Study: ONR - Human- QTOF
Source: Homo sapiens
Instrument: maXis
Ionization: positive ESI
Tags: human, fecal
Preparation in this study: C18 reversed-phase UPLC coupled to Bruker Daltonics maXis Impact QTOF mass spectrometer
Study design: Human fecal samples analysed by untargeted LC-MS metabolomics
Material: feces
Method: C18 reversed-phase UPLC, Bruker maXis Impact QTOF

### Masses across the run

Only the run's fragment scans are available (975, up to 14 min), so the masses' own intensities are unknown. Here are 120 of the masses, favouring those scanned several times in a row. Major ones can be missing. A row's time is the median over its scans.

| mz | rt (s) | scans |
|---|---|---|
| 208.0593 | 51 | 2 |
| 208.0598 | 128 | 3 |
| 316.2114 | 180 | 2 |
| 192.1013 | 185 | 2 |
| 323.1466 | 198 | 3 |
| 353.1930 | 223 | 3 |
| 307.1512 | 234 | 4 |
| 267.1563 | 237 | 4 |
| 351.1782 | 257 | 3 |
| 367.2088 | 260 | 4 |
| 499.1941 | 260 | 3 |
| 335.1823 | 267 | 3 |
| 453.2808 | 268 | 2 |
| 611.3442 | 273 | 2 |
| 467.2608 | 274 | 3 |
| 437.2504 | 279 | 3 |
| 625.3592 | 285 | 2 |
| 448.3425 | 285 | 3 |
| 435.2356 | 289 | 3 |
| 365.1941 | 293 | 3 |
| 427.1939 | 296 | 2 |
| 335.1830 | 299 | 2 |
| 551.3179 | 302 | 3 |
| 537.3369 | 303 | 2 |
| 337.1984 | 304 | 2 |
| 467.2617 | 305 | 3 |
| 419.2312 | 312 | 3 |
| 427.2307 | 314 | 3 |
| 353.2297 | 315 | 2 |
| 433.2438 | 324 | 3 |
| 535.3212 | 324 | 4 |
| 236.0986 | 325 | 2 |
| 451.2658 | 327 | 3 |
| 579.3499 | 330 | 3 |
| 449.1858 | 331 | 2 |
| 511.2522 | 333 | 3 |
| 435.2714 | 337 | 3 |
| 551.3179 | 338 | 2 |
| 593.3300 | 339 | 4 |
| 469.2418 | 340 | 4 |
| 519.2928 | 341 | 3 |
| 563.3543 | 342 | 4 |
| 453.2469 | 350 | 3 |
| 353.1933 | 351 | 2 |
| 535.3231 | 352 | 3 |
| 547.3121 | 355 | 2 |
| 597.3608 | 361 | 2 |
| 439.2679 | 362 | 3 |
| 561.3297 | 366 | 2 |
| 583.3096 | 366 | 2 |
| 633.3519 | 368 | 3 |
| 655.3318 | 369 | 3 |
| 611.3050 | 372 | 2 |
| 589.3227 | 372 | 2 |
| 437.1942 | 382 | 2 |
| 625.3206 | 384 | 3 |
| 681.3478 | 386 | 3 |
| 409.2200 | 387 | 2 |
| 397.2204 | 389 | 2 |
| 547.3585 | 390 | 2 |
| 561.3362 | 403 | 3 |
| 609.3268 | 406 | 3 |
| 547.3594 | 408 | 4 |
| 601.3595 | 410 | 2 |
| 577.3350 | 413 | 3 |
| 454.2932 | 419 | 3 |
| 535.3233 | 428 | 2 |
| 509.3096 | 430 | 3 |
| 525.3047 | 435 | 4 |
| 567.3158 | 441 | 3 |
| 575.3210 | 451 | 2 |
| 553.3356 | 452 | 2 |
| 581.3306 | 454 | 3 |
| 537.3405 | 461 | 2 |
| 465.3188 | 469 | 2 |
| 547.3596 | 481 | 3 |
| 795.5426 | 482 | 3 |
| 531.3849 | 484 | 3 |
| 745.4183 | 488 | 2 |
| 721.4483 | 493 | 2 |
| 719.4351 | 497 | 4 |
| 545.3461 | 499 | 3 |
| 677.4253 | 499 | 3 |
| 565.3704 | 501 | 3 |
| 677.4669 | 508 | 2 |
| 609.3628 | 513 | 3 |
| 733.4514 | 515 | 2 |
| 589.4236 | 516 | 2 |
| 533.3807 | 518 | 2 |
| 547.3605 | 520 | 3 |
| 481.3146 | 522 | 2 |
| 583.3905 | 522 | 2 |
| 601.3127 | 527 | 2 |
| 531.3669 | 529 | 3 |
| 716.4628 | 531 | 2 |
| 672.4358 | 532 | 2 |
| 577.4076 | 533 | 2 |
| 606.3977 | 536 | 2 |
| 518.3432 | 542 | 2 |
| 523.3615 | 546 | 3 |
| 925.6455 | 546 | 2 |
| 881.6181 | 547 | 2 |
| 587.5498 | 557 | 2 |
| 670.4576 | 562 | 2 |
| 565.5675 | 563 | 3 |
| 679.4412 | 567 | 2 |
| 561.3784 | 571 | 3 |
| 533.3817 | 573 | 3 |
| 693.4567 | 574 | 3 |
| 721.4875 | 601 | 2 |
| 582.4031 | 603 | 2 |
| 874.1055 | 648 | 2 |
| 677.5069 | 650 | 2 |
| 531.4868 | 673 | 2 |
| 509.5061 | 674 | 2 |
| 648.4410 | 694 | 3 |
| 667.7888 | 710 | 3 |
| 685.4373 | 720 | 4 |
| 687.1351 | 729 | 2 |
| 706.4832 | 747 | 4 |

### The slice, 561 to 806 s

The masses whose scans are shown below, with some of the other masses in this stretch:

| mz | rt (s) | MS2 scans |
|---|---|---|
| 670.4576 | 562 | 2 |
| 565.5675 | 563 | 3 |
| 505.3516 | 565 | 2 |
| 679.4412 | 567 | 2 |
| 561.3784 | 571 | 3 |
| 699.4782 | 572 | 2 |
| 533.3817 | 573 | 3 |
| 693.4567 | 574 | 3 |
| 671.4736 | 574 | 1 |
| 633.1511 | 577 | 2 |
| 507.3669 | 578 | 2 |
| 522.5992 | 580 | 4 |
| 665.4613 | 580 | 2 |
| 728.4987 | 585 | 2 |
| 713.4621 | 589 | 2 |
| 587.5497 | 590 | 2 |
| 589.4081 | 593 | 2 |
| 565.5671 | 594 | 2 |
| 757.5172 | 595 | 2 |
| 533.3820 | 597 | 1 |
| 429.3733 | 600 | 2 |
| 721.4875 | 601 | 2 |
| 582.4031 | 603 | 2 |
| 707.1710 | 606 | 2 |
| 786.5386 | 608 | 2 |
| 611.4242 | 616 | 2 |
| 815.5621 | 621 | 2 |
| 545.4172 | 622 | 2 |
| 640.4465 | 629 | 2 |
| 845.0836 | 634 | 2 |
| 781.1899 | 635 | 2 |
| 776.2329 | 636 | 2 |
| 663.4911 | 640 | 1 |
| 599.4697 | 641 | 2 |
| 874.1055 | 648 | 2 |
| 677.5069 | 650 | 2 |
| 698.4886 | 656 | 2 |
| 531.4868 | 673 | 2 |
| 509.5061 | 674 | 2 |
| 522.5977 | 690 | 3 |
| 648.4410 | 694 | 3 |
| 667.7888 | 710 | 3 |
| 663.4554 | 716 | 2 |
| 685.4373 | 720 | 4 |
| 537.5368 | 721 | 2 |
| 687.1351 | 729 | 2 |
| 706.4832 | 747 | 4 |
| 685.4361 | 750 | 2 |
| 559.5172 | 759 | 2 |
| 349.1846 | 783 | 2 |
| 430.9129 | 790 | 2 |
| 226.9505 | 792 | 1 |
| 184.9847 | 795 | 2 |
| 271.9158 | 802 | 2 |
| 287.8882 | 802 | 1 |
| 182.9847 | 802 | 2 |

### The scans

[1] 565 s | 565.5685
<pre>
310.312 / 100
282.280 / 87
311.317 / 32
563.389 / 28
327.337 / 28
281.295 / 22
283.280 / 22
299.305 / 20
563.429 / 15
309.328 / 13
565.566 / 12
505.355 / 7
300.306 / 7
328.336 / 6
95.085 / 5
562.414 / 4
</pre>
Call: The ion is C36H73N2O2+. This scan alone may not settle the call.

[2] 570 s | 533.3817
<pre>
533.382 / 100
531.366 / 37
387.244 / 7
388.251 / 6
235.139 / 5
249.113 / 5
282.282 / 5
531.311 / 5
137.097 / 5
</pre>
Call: Tentative composition C30H54NaO6+. This scan alone may not settle the call.

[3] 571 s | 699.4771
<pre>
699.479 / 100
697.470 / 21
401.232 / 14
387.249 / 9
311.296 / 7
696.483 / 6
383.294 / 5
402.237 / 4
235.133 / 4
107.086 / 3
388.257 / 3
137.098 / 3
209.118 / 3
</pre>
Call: Tentative composition C40H68NaO8+. This scan alone may not settle the call.

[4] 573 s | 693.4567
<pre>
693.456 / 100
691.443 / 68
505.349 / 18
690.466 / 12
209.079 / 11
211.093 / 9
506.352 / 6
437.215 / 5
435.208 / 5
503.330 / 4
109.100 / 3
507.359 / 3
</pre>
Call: Tentative composition C37H66NaO10+. This scan alone may not settle the call.

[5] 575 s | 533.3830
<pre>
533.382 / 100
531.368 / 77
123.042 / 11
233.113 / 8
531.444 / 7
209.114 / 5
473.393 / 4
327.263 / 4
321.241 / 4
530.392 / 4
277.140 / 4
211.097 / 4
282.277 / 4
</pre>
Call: Tentative composition C30H54NaO6+. This scan alone may not settle the call.

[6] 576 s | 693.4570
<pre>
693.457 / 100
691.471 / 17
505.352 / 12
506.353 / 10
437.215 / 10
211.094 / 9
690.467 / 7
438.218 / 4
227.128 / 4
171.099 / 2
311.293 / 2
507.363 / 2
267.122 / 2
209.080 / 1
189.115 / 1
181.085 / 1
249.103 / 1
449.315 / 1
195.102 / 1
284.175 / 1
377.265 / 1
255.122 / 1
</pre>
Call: The ion is C37H66NaO10+. Class: Glycerolipids.

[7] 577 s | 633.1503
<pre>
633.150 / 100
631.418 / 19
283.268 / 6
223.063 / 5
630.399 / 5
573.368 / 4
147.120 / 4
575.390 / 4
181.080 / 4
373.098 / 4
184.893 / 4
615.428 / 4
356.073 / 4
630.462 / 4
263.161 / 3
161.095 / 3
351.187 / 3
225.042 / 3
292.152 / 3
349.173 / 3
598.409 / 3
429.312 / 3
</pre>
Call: Reads as siloxane background ion. This scan alone may not settle the call.

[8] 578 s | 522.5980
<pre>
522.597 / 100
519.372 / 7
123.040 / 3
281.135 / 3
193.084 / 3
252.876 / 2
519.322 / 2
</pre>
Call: Tentative composition C36H76N+.

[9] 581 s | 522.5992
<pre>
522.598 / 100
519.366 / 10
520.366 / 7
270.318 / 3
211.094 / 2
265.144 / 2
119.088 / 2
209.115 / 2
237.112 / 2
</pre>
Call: Tentative composition C36H76N+. This scan alone may not settle the call.

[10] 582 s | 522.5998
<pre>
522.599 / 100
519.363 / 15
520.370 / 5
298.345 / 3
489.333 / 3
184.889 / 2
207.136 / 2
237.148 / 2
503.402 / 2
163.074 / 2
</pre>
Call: Tentative composition C36H76N+. This scan alone may not settle the call.

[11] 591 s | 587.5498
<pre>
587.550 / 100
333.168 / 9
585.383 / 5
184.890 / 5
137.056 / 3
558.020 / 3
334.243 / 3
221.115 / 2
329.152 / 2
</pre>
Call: The ion is C36H72N2NaO2+. This ion alone may not settle the call.

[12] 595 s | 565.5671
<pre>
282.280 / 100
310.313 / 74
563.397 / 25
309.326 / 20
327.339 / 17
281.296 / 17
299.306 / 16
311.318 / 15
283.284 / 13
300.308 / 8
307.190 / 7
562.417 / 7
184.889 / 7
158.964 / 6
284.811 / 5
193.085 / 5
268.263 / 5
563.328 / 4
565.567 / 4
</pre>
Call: Likely N-[2-(hexadecanoylamino)ethyl]octadecanamide, CCCCCCCCCCCCCCCCCC(=O)NCCNC(=O)CCCCCCCCCCCCCCC or a close isomer (C36H72N2O2, [M+H]+). Class: Fatty Acyls. This scan alone may not settle the call.

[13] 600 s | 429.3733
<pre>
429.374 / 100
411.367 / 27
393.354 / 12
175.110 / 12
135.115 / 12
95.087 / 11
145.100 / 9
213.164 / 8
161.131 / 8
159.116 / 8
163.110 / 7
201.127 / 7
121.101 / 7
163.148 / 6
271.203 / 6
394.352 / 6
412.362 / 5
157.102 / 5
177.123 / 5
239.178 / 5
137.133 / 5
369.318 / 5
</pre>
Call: The ion is C29H49O2+. This scan alone may not settle the call.

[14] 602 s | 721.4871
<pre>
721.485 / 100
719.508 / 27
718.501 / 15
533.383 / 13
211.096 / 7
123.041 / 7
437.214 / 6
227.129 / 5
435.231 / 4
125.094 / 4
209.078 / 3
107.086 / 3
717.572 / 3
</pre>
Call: Tentative composition C39H70NaO10+. This scan alone may not settle the call.

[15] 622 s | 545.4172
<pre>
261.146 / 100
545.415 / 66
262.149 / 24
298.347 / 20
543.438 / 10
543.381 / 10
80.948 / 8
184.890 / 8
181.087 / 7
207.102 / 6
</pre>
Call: Tentative composition C32H58NaO5+. This scan alone may not settle the call.

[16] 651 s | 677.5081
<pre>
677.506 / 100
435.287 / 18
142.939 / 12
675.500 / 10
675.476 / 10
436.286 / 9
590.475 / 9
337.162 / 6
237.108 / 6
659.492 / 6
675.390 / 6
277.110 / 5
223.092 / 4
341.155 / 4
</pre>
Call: The ion is C37H70N2NaO7+. This scan alone may not settle the call.

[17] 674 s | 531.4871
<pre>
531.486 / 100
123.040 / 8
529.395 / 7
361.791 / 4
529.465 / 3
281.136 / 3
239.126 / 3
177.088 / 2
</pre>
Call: The ion is C32H64N2NaO2+. This ion alone may not settle the call.

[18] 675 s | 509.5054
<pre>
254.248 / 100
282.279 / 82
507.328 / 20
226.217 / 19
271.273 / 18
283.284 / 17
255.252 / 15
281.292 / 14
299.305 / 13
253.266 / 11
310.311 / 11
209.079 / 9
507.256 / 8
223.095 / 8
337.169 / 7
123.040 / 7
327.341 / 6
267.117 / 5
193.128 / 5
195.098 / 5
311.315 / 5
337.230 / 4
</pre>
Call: [M+H]+ of C32H64N2O2; a weak lead is N-[2-(tetradecanoylamino)ethyl]hexadecanamide, CCCCCCCCCCCCCCCC(=O)NCCNC(=O)CCCCCCCCCCCCC or something close to it. This scan alone may not settle the call.

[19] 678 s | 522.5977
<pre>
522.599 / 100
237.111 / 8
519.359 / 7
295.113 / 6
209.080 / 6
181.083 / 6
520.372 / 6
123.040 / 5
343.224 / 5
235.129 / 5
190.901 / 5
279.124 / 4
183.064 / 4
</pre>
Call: Tentative composition C36H76N+. This scan alone may not settle the call.

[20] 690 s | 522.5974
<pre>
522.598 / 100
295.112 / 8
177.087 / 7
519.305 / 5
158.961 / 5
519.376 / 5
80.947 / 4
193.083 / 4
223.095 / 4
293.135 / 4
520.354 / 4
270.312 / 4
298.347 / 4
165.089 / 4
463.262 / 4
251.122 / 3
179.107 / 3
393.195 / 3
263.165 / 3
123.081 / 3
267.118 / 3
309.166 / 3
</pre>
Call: Tentative composition C36H76N+.

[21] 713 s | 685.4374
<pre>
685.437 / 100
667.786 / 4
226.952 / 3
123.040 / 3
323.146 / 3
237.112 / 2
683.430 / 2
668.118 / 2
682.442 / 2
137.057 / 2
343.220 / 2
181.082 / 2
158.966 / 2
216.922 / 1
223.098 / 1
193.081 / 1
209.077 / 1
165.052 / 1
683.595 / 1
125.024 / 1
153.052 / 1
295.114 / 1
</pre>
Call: Tentative composition C42H63NaO4P+. This ion alone may not settle the call.

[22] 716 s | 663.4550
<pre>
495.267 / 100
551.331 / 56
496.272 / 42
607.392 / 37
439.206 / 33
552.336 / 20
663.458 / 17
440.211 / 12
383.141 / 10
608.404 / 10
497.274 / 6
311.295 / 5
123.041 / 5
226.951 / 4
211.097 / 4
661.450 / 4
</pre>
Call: Neutral formula C42H63O4P ([M+H]+); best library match Tris(2,4-di-tert-butylphenyl)phosphate, SMILES CC(C)(C)c1ccc(OP(=O)(Oc2ccc(C(C)(C)C)cc2C(C)(C)C)Oc2ccc(C(C)(C)C)cc2C(C)(C)C)c(C(C)(C)C)c1. Stereochemistry is not determined. (Organic acids and derivatives / Organic phosphoric acids and derivatives)

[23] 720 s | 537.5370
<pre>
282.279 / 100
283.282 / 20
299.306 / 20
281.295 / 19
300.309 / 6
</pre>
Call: [M+H]+ of C34H68N2O2; a weak lead is N-[2-(hexadecanoylamino)ethyl]hexadecanamide, CCCCCCCCCCCCCCCC(=O)NCCNC(=O)CCCCCCCCCCCCCCC or something close to it. Class: Fatty Acyls.

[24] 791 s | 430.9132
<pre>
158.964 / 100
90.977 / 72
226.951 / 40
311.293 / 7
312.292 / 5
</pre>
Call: Reads as salt cluster ion.

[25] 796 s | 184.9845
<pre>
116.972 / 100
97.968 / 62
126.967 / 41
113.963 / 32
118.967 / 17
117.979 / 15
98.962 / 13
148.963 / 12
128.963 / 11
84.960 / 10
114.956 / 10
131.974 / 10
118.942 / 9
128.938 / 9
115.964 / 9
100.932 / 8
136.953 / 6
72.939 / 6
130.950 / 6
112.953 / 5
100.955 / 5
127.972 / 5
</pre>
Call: Reads as inorganic or metal-containing ion.

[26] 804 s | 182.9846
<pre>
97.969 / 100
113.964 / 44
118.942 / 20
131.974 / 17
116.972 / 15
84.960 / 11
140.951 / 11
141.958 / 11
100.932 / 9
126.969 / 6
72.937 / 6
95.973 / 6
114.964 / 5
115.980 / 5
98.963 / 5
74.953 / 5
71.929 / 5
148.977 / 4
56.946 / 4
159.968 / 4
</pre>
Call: Reads as inorganic or metal-containing ion.

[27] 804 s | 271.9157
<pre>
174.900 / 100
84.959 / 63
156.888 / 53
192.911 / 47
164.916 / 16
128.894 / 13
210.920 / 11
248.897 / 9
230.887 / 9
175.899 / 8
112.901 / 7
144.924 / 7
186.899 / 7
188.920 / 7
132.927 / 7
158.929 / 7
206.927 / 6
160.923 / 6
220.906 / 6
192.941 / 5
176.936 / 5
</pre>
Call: Reads as inorganic or metal-containing ion.

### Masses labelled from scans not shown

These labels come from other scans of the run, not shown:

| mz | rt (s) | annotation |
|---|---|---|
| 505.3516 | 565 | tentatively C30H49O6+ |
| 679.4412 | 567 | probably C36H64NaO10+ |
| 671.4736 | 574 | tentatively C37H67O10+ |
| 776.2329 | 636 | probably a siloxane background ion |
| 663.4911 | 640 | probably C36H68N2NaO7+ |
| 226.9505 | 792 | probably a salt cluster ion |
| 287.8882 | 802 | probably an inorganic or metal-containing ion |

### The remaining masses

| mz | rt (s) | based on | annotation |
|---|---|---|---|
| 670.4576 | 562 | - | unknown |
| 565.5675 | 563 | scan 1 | probably C36H73N2O2+ |
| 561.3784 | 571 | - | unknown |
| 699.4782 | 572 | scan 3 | tentatively C40H68NaO8+ |
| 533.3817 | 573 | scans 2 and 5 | tentatively C30H54NaO6+ |
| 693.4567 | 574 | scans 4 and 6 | tentatively C37H66NaO10+ |
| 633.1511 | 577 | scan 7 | probably a siloxane background ion |
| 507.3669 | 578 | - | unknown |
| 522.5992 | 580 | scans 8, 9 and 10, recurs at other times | tentatively C36H76N+ (perhaps background, or a peak's tail) |
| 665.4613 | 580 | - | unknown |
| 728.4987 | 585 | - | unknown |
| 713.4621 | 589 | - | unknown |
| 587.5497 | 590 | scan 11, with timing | probably [M+Na]+ of the molecule that gives 565.5671 (likely N-[2-(hexadecanoylamino)ethyl]octadecanamide or an isomer), usually a lab contaminant |
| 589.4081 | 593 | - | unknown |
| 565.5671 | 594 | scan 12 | likely N-[2-(hexadecanoylamino)ethyl]octadecanamide or an isomer, C36H72N2O2 [M+H]+, usually a lab contaminant |
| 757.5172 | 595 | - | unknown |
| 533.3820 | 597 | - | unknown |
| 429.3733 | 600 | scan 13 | probably C29H49O2+ |
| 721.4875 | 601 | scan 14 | tentatively C39H70NaO10+ |
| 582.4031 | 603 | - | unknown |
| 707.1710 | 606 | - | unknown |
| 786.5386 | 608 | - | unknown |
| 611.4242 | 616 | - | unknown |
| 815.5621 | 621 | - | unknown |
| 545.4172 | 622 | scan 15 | tentatively C32H58NaO5+ |
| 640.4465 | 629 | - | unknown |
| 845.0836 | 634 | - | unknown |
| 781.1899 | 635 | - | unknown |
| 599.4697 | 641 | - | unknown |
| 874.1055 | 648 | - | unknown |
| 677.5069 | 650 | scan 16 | probably C37H70N2NaO7+ |
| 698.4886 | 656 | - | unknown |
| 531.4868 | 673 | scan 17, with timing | probably [M+Na]+ of the molecule that gives 509.5061 (C32H64N2O2), usually a lab contaminant |
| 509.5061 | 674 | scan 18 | tentatively N-[2-(tetradecanoylamino)ethyl]hexadecanamide or an isomer, C32H64N2O2 [M+H]+, usually a lab contaminant |
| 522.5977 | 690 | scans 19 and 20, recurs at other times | tentatively C36H76N+ (perhaps background, or a peak's tail) |
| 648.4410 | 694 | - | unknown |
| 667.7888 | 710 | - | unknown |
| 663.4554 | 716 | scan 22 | putatively Tris(2,4-di-tert-butylphenyl)phosphate, C42H63O4P [M+H]+, usually a lab contaminant |
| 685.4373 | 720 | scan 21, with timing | probably [M+Na]+ of the molecule that gives 663.4554 (putatively Tris(2,4-di-tert-butylphenyl)phosphate), usually a lab contaminant |
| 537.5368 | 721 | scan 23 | tentatively N-[2-(hexadecanoylamino)ethyl]hexadecanamide or an isomer, C34H68N2O2 [M+H]+, usually a lab contaminant |
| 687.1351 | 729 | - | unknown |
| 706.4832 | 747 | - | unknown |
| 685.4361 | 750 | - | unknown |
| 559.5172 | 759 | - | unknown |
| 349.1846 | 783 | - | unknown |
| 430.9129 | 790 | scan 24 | probably a salt cluster ion |
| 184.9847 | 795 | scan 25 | probably an inorganic or metal-containing ion |
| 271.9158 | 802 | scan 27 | probably an inorganic or metal-containing ion |
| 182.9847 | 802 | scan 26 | probably an inorganic or metal-containing ion |

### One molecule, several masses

- At 594 s, 2 masses probably come from one molecule, likely N-[2-(hexadecanoylamino)ethyl]octadecanamide or an isomer (C36H72N2O2), usually a lab contaminant: 565.5671 [M+H]+ and 587.5497 [M+Na]+.
- At 674 s, 2 masses probably come from one molecule, tentatively N-[2-(tetradecanoylamino)ethyl]hexadecanamide or an isomer (C32H64N2O2), usually a lab contaminant: 509.5061 [M+H]+ and 531.4868 [M+Na]+.
- At 716 s, 2 masses probably come from one molecule, putatively Tris(2,4-di-tert-butylphenyl)phosphate (C42H63O4P), usually a lab contaminant: 663.4554 [M+H]+ and 685.4373 [M+Na]+.